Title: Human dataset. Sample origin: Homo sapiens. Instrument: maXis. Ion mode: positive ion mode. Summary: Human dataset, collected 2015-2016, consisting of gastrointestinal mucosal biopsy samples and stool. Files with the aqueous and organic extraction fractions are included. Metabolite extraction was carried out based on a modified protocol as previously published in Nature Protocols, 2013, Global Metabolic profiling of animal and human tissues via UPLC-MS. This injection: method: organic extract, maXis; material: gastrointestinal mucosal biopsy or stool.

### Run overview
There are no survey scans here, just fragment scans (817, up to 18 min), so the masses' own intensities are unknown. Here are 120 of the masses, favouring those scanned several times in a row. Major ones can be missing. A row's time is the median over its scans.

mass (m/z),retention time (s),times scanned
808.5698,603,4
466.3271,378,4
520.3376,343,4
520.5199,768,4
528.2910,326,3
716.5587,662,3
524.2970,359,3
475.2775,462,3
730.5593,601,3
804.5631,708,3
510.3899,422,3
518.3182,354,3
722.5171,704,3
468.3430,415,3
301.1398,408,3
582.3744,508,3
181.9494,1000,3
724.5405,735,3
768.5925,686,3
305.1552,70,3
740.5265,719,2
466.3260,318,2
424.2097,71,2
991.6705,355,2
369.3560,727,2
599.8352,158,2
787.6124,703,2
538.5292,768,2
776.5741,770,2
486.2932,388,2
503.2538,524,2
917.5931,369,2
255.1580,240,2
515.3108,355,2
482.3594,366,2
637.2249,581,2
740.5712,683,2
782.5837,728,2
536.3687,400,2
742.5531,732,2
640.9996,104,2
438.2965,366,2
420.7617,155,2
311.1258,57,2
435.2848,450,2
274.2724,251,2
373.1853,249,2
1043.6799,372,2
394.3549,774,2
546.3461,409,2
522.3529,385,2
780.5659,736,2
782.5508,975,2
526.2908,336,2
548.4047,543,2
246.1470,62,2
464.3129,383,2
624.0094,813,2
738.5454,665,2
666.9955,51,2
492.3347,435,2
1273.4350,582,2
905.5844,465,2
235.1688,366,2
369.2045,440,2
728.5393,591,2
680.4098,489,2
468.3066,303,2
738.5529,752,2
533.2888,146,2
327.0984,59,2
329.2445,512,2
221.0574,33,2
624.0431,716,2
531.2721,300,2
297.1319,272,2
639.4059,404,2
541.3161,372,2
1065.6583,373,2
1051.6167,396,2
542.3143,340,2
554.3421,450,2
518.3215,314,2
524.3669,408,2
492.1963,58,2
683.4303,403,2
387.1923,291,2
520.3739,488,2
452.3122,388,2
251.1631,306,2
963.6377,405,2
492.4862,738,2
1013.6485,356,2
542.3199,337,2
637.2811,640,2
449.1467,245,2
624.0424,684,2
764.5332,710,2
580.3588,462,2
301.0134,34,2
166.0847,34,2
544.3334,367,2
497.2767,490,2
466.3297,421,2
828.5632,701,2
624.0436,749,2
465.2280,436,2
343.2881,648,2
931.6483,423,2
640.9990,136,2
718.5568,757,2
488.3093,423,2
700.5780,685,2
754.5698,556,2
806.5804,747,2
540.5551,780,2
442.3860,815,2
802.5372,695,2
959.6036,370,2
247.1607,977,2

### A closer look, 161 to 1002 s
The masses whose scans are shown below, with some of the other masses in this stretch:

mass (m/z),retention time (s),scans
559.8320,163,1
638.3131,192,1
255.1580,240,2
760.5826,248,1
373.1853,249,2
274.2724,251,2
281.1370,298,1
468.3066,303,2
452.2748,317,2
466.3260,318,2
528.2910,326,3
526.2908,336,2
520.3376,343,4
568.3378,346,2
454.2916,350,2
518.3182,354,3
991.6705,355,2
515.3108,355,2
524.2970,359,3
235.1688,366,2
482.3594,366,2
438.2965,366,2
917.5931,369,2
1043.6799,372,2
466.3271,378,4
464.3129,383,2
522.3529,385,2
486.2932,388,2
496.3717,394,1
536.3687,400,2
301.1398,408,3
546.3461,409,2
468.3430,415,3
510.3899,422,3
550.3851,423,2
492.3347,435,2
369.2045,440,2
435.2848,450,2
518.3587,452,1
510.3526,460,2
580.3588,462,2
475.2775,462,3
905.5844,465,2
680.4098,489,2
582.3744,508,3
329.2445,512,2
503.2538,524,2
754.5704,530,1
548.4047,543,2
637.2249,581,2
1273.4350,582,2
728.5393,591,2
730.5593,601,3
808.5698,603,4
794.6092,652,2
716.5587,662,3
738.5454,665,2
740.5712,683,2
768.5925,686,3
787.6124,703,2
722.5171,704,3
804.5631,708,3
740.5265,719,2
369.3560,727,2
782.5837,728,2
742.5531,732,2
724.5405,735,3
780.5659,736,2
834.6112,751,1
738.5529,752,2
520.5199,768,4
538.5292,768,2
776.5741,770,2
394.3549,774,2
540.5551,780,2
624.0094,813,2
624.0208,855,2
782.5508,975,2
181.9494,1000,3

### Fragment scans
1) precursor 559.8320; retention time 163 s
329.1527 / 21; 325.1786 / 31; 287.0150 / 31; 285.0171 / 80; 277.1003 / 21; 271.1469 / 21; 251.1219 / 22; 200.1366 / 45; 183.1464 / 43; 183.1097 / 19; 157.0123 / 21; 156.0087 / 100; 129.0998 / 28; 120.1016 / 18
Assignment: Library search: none. Formula: undetermined. Low-mass fragments fit 120.1016 C5H14NO2+.

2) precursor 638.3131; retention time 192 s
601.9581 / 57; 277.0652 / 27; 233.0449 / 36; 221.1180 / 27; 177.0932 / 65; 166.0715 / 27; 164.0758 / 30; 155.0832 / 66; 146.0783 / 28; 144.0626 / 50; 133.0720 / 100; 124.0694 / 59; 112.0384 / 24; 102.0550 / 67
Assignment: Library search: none. Formula: undetermined. Low-mass fragments fit 112.0384 C5H6NO2+, 102.0550 C4H8NO2+.

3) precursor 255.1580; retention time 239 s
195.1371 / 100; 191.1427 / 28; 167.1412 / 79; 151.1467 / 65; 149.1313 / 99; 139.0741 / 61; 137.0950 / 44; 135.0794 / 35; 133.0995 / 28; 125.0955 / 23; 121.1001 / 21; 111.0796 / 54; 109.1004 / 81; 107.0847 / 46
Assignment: Ion formula C14H23O4+; adduct and structure open. (p = 1.00).
Peak formulas, by exact mass: m/z 107.0847 C8H11+ (C6H12O4 lost); m/z 109.1004 C8H13+ (C6H10O4 lost); m/z 111.0796 C7H11O+ (C7H12O3 lost); m/z 121.1001 C9H13+ (C5H10O4 lost); m/z 125.0955 C8H13O+ (C6H10O3 lost); m/z 133.0995 C10H13+ (C4H10O4 lost); m/z 135.0794 C9H11O+ (C5H12O3 lost); m/z 137.0950 C9H13O+ (C5H10O3 lost); m/z 139.0741 C8H11O2+ (C6H12O2 lost); m/z 149.1313 C11H17+ (C3H6O4 lost); m/z 151.1467 C11H19+ (C3H4O4 lost); m/z 167.1412 C11H19O+ (C3H4O3 lost); m/z 191.1427 C13H19O+ (CH2O2 + H2O lost); m/z 195.1371 C12H19O2+ (C2H4O2 lost)

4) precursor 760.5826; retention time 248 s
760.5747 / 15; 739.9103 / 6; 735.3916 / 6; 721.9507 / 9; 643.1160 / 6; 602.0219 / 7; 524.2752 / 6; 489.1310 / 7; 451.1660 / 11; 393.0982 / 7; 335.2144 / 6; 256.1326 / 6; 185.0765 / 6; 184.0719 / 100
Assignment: PC 34:1, C42H82NO8P, [M+H]+; phosphatidylcholine by its class-specific fragments.
Peak formulas, by exact mass: m/z 256.1326 C16H18NO2+; m/z 760.5747 C42H83NO8P+ precursor

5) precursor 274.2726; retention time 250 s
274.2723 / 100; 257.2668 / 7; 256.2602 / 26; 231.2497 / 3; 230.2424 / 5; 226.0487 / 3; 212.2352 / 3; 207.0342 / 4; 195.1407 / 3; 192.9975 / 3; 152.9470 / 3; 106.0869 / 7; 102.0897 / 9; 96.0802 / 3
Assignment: Ion formula C16H36NO2+; adduct and structure open. (p = 0.95).
Ranked candidates: Palmitic acid, CCCCCCCCCCCCCCCC(=O)O as [M+NH4]+, p=0.28; Lauryldiethanolamine, CCCCCCCCCCCCN(CCO)CCO as [M+H]+, p=0.03; something else, p=0.69
Peak formulas, by exact mass: m/z 96.0802 C6H10N+; m/z 102.0897 C5H12NO+ (C11H24O lost); m/z 106.0869 C4H12NO2+ (C12H24 lost); m/z 212.2352 C14H30N+ (C2H6O2 lost); m/z 256.2602 C16H34NO+ (H2O lost); m/z 274.2723 C16H36NO2+ precursor

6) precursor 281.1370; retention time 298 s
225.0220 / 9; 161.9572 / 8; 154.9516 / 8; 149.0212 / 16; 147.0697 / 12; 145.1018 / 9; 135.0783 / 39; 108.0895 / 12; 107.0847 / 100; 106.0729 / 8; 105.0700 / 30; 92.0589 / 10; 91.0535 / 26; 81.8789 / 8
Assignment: Ion formula C15H21O5+; adduct and structure open. (p = 0.97).
Peak formulas, by exact mass: m/z 91.0535 C7H7+ (C8H14O5 lost); m/z 105.0700 C8H9+ (C7H12O5 lost); m/z 107.0847 C8H11+ (C7H10O5 lost); m/z 149.0212 C8H5O3+ (C7H16O2 lost)

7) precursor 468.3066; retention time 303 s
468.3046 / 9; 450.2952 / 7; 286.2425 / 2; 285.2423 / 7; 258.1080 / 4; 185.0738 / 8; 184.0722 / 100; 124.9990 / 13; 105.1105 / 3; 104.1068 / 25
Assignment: lysophosphatidylcholine; LPC 14:0; C22H46NO7P; [M+H]+.
Peak formulas, by exact mass: m/z 104.1068 C5H14NO+; m/z 124.9990 C2H6O4P+; m/z 285.2423 C17H33O3+ (C5H14NO4P lost); m/z 450.2952 C22H45NO6P+ (H2O lost); m/z 468.3046 C22H47NO7P+ precursor

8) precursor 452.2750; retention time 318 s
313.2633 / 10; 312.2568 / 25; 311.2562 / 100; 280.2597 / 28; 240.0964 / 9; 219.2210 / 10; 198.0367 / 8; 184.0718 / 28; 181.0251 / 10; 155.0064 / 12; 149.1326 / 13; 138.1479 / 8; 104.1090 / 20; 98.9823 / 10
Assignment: Ion formula C21H43NO7P+; adduct and structure open. (p = 0.99).
Peak formulas, by exact mass: m/z 149.1326 C11H17+; m/z 181.0251 C5H10O5P+; m/z 240.0964 C8H19NO5P+; m/z 280.2597 C18H34NO+ (C3H9O6P lost); m/z 311.2562 C19H35O3+ (C2H8NO4P lost)

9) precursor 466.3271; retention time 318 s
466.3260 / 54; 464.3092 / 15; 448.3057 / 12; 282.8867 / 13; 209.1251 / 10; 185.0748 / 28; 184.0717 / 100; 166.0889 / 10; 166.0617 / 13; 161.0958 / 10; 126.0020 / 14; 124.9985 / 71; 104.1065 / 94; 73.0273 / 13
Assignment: Ion formula C23H49NO6P+; adduct and structure open. (p = 0.97). Likely class: Glycerophospholipids.
Peak formulas, by exact mass: m/z 73.0273 C3H5O2+; m/z 104.1065 C5H14NO+; m/z 124.9985 C2H6O4P+; m/z 161.0958 C11H13O+; m/z 166.0617 C5H13NO3P+; m/z 466.3260 C23H49NO6P+ precursor

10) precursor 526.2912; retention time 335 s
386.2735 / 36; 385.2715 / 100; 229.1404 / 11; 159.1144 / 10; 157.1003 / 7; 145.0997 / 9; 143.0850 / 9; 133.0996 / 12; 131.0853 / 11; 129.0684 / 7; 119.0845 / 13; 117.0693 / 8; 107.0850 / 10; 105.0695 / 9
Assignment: Fragments are those of a lysophosphatidylethanolamine. Mass fits LPE 22:6, C27H44NO7P, as [M+H]+.
Peak formulas, by exact mass: m/z 105.0695 C8H9+; m/z 107.0850 C8H11+; m/z 117.0693 C9H9+; m/z 119.0845 C9H11+; m/z 129.0684 C10H9+; m/z 131.0853 C10H11+; m/z 133.0996 C10H13+; m/z 143.0850 C11H11+; m/z 145.0997 C11H13+; m/z 157.1003 C12H13+; m/z 229.1404 C12H21O4+; m/z 385.2715 C25H37O3+ (C2H8NO4P lost)

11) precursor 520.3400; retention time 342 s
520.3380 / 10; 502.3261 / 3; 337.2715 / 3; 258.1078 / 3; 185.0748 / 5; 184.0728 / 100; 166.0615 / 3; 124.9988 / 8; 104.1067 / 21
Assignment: Level 3: LPC 18:2 | C26H50NO7P | [M+H]+.
Peak formulas, by exact mass: m/z 104.1067 C5H14NO+; m/z 124.9988 C2H6O4P+; m/z 520.3380 C26H51NO7P+ precursor

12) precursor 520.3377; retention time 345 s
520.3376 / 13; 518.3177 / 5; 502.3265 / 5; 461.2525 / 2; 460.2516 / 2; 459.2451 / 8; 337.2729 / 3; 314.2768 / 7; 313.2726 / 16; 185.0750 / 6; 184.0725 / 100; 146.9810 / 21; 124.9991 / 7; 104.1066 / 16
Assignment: C26H51NO7P+; most likely C26H50NO7P as [M+H]+. No structure assigned. (p = 0.99).
Peak formulas, by exact mass: m/z 104.1066 C5H14NO+; m/z 124.9991 C2H6O4P+; m/z 313.2726 C19H37O3+; m/z 502.3265 C26H49NO6P+ (H2O lost); m/z 520.3376 C26H51NO7P+ precursor

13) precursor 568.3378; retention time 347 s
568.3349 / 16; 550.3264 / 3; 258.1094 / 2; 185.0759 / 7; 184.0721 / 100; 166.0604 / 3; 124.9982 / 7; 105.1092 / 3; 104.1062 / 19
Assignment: Fragments are those of a lysophosphatidylcholine. Mass fits LPC 22:6, C30H50NO7P, as [M+H]+.
Peak formulas, by exact mass: m/z 104.1062 C5H14NO+; m/z 124.9982 C2H6O4P+; m/z 568.3349 C30H51NO7P+ precursor

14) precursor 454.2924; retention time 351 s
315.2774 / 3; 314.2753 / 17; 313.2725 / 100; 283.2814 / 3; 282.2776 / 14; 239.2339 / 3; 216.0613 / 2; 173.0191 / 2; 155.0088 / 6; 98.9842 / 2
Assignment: LPE 16:0, C21H44NO7P, [M+H]+; lysophosphatidylethanolamine by its class-specific fragments.
Peak formulas, by exact mass: m/z 155.0088 C3H8O5P+; m/z 282.2776 C18H36NO+ (C3H9O6P lost); m/z 313.2725 C19H37O3+ (C2H8NO4P lost)

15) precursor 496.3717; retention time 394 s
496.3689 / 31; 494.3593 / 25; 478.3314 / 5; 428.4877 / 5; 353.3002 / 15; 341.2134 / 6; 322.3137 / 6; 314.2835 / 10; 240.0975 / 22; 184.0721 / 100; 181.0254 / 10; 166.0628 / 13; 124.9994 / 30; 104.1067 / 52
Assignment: Likely the lipid LPC O-17:0 (C25H54NO6P, [M+H]+). (p = 0.70).
Peak formulas, by exact mass: m/z 104.1067 C5H14NO+; m/z 124.9994 C2H6O4P+; m/z 166.0628 C5H13NO3P+; m/z 181.0254 C5H10O5P+; m/z 240.0975 C8H19NO5P+; m/z 314.2835 C22H36N+; m/z 496.3689 C25H55NO6P+ precursor

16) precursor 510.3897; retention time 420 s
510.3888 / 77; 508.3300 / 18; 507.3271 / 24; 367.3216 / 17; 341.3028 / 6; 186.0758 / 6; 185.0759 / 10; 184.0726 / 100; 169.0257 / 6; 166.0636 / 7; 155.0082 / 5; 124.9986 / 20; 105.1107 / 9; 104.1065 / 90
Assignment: Level 3: C26H56NO6P | [M+H]+ | LPC O-18:0 or isomer.
Peak formulas, by exact mass: m/z 104.1065 C5H14NO+; m/z 124.9986 C2H6O4P+; m/z 510.3888 C26H57NO6P+ precursor

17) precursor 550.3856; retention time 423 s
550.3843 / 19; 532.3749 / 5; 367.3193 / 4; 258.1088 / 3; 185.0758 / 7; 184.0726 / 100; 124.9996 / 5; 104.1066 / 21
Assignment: Lipid: LPC 20:1 (C28H56NO7P, [M+H]+).
Peak formulas, by exact mass: m/z 104.1066 C5H14NO+; m/z 124.9996 C2H6O4P+; m/z 367.3193 C23H43O3+ (C5H14NO4P lost); m/z 532.3749 C28H55NO6P+ (H2O lost); m/z 550.3843 C28H57NO7P+ precursor

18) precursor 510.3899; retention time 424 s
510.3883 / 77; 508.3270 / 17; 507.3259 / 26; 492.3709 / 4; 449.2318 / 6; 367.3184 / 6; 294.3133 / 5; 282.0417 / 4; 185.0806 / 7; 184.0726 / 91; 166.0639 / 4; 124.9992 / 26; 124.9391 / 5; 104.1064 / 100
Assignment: Level 3: C26H56NO6P | [M+H]+ | LPC O-18:0 or isomer.
Peak formulas, by exact mass: m/z 104.1064 C5H14NO+; m/z 124.9992 C2H6O4P+; m/z 510.3883 C26H57NO6P+ precursor

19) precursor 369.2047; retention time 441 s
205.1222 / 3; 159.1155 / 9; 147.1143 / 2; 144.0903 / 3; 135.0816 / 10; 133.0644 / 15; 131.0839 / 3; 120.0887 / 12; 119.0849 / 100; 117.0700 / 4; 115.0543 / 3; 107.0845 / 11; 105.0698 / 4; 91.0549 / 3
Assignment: Ion formula C23H29O4+; adduct and structure open. (p = 0.99). Likely class: Benzene and substituted derivatives.
Ranked candidates for C23H28O4 [M+H]+: Cc1ccc(C2OCC3(CO2)COC(c2ccc(C)cc2C)OC3)c(C)c1, p=0.06; Cc1cc(C)cc(C2OCC3(CO2)COC(c2cc(C)cc(C)c2)OC3)c1, p=0.05; Cc1ccc(C2OCC3(CO2)COC(c2ccc(C)c(C)c2)OC3)cc1C (in silico), p=0.05; Cc1ccc(C)c(C2OCC3(CO2)COC(c2cc(C)ccc2C)OC3)c1, p=0.04; Cc1cccc(C)c1C1OCC2(CO1)COC(c1c(C)cccc1C)OC2, p=0.03; something else, p=0.77
Peak formulas, by exact mass: m/z 105.0698 C8H9+; m/z 107.0845 C8H11+; m/z 119.0849 C9H11+; m/z 133.0644 C9H9O+; m/z 159.1155 C12H15+

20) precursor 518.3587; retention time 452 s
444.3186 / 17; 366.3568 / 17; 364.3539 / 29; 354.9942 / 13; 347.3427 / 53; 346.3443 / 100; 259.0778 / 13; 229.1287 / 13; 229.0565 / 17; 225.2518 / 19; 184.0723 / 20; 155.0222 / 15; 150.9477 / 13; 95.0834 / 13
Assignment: Ion formula C27H53NO6P+; adduct and structure open. A better scan would help confirm this.

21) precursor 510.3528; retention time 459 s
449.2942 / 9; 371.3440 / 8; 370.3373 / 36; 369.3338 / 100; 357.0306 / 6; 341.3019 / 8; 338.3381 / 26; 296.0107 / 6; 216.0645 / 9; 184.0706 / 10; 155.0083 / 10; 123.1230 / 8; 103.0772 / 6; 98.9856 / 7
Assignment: Ion formula C25H53NO7P+; adduct and structure open. (p = 0.99). Likely class: Glycerophospholipids.
Peak formulas, by exact mass: m/z 155.0083 C3H8O5P+; m/z 338.3381 C22H44NO+ (C3H9O6P lost); m/z 341.3019 C21H41O3+ (C4H12NO4P lost); m/z 369.3338 C23H45O3+ (C2H8NO4P lost)

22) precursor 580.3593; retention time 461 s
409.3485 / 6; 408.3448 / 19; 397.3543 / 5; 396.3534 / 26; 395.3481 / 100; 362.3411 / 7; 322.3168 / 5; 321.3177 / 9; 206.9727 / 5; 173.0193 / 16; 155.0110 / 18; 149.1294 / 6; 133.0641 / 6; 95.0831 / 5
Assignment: C28H55NO9P+; most likely C28H54NO9P as [M+H]+. No structure assigned. (p = 0.94). Likely class: Glycerophospholipids.
Peak formulas, by exact mass: m/z 133.0641 C9H9O+; m/z 173.0193 C3H10O6P+; m/z 362.3411 C24H44NO+; m/z 395.3481 C25H47O3+ (C3H8NO6P lost); m/z 408.3448 C25H46NO3+ (C3H9O6P lost)

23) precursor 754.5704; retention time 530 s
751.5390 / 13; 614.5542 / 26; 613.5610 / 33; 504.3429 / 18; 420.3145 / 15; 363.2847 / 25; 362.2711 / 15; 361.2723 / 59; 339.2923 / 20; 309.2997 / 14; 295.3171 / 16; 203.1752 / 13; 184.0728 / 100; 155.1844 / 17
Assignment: Best ion formula, uncertain: C43H81NO7P+.
Peak formulas, by exact mass: m/z 339.2923 C24H37N+•; m/z 361.2723 C23H37O3+; m/z 363.2847 C23H39O3+; m/z 504.3429 C26H51NO6P+

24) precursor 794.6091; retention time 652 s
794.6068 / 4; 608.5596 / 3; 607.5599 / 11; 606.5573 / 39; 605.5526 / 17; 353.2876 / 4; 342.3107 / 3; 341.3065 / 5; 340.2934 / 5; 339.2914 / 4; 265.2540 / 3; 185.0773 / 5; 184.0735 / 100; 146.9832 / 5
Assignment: C46H85NO7P+; most likely C46H84NO7P as [M+H]+. No structure assigned. (p = 0.81).
Peak formulas, by exact mass: m/z 146.9832 C4H4O4P+; m/z 605.5526 C42H71NO+•; m/z 794.6068 C46H85NO7P+ precursor

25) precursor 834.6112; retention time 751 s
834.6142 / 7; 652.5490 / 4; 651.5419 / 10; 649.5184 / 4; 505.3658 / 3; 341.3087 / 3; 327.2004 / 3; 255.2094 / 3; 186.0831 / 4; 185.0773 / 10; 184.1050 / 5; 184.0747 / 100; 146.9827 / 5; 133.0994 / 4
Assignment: Best ion formula, uncertain: C47H90KNO6P+. Another ion of the same compound would help confirm this. (p = 0.83)

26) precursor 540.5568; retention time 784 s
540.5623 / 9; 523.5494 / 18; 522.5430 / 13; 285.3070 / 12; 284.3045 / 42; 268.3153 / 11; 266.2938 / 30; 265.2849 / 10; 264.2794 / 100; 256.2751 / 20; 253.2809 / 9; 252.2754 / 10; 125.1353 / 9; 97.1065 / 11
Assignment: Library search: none. Formula: undetermined. Mass differences fit H2O to 522.5430.

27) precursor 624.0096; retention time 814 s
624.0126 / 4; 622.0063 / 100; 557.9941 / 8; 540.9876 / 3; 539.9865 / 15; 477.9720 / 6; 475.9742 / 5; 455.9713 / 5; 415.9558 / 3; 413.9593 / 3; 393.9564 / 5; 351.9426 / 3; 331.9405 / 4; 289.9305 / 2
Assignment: Likely inorganic or metal-containing ion. (p = 0.80)

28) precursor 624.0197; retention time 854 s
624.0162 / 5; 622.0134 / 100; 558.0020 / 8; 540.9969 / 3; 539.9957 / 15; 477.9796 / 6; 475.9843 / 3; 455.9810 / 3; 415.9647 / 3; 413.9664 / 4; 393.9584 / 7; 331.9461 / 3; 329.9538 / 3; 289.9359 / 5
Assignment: Likely inorganic or metal-containing ion. (p = 0.80)

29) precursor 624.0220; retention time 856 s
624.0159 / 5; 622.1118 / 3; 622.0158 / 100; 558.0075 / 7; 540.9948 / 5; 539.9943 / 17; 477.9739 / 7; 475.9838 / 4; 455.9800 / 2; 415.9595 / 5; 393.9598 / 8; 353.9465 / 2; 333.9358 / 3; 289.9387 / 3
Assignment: Likely inorganic or metal-containing ion. (p = 0.80)

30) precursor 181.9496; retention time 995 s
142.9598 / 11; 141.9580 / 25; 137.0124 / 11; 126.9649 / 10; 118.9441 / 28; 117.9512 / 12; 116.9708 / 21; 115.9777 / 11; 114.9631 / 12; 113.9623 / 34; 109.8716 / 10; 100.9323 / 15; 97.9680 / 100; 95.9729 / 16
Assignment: Likely inorganic or metal-containing ion. A better scan would help confirm this. (p = 0.78)

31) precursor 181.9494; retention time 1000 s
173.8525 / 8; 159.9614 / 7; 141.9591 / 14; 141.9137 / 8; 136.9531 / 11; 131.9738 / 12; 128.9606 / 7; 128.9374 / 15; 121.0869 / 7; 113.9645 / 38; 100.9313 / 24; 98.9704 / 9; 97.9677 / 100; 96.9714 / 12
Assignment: Likely inorganic or metal-containing ion. (p = 0.80)

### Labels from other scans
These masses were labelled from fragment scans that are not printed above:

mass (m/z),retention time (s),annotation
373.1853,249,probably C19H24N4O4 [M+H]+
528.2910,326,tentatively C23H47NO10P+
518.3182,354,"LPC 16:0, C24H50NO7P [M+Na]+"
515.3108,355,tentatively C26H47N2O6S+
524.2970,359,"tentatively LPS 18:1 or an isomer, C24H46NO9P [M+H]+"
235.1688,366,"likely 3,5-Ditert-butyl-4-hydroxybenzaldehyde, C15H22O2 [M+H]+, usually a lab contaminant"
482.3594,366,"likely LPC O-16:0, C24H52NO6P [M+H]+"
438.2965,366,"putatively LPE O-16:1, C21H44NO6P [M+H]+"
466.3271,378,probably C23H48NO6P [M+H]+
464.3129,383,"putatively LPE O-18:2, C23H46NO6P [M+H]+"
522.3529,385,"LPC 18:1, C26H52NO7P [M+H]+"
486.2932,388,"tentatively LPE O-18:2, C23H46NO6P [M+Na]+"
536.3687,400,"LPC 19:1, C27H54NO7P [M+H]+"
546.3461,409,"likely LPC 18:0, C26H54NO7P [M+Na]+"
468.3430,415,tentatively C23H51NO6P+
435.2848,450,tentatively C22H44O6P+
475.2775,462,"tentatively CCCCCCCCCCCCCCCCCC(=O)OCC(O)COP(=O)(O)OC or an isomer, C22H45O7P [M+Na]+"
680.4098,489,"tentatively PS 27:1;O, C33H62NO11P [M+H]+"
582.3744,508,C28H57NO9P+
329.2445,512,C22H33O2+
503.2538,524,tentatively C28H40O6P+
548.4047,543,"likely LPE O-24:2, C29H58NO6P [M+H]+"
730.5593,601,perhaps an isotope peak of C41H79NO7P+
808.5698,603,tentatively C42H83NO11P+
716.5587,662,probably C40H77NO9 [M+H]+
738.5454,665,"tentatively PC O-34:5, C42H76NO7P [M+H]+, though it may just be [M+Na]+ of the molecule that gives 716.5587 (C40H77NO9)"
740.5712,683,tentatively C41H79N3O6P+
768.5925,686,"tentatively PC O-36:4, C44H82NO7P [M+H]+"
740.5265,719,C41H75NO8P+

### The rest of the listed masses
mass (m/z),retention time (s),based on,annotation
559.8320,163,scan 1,no label
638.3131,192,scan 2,no label
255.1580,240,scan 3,C14H23O4+
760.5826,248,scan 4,"PC 34:1, C42H82NO8P [M+H]+"
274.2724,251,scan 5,C16H36NO2+
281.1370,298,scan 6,C15H21O5+
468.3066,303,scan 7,"LPC 14:0, C22H46NO7P [M+H]+"
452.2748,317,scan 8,C21H43NO7P+
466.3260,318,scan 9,C23H49NO6P+
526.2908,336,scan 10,"LPE 22:6, C27H44NO7P [M+H]+"
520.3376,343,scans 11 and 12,"LPC 18:2, C26H50NO7P [M+H]+"
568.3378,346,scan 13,"LPC 22:6, C30H50NO7P [M+H]+"
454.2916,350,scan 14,"LPE 16:0, C21H44NO7P [M+H]+"
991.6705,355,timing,probably [2M+H]+ of the molecule that gives 518.3182 (LPC 16:0)
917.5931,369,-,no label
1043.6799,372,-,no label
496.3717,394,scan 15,"likely LPC O-17:0, C25H54NO6P [M+H]+"
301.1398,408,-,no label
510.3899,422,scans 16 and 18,"tentatively LPC O-18:0 or an isomer, C26H56NO6P [M+H]+"
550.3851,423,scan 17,"LPC 20:1, C28H56NO7P [M+H]+"
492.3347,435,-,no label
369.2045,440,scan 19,C23H29O4+
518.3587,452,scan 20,probably C27H53NO6P+
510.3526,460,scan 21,C25H53NO7P+
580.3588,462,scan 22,probably C28H54NO9P [M+H]+
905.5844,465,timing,probably [2M+H]+ of the molecule that gives 475.2775 (tentatively CCCCCCCCCCCCCCCCCC(=O)OCC(O)COP(=O)(O)OC or an isomer)
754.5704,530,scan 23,tentatively C43H81NO7P+
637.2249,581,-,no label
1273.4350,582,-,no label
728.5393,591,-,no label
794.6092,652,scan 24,probably C46H84NO7P [M+H]+
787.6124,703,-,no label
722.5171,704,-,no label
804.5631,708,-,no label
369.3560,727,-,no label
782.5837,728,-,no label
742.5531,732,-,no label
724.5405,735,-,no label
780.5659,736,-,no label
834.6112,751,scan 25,tentatively C47H90KNO6P+
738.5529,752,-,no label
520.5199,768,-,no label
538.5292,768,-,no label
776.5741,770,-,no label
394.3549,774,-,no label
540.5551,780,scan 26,no label
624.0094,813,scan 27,probably an inorganic or metal-containing ion
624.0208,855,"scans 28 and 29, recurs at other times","probably an inorganic or metal-containing ion (perhaps background, or a peak's tail)"
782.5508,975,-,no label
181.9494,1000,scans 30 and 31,probably an inorganic or metal-containing ion

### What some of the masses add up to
- At 354 s, 2 masses probably come from one molecule, LPC 16:0 (C24H50NO7P): 518.3182 [M+Na]+ and 991.6705 [2M+H]+.
- At 462 s, 2 masses probably come from one molecule, tentatively CCCCCCCCCCCCCCCCCC(=O)OCC(O)COP(=O)(O)OC or an isomer (C22H45O7P): 475.2775 [M+Na]+ and 905.5844 [2M+H]+.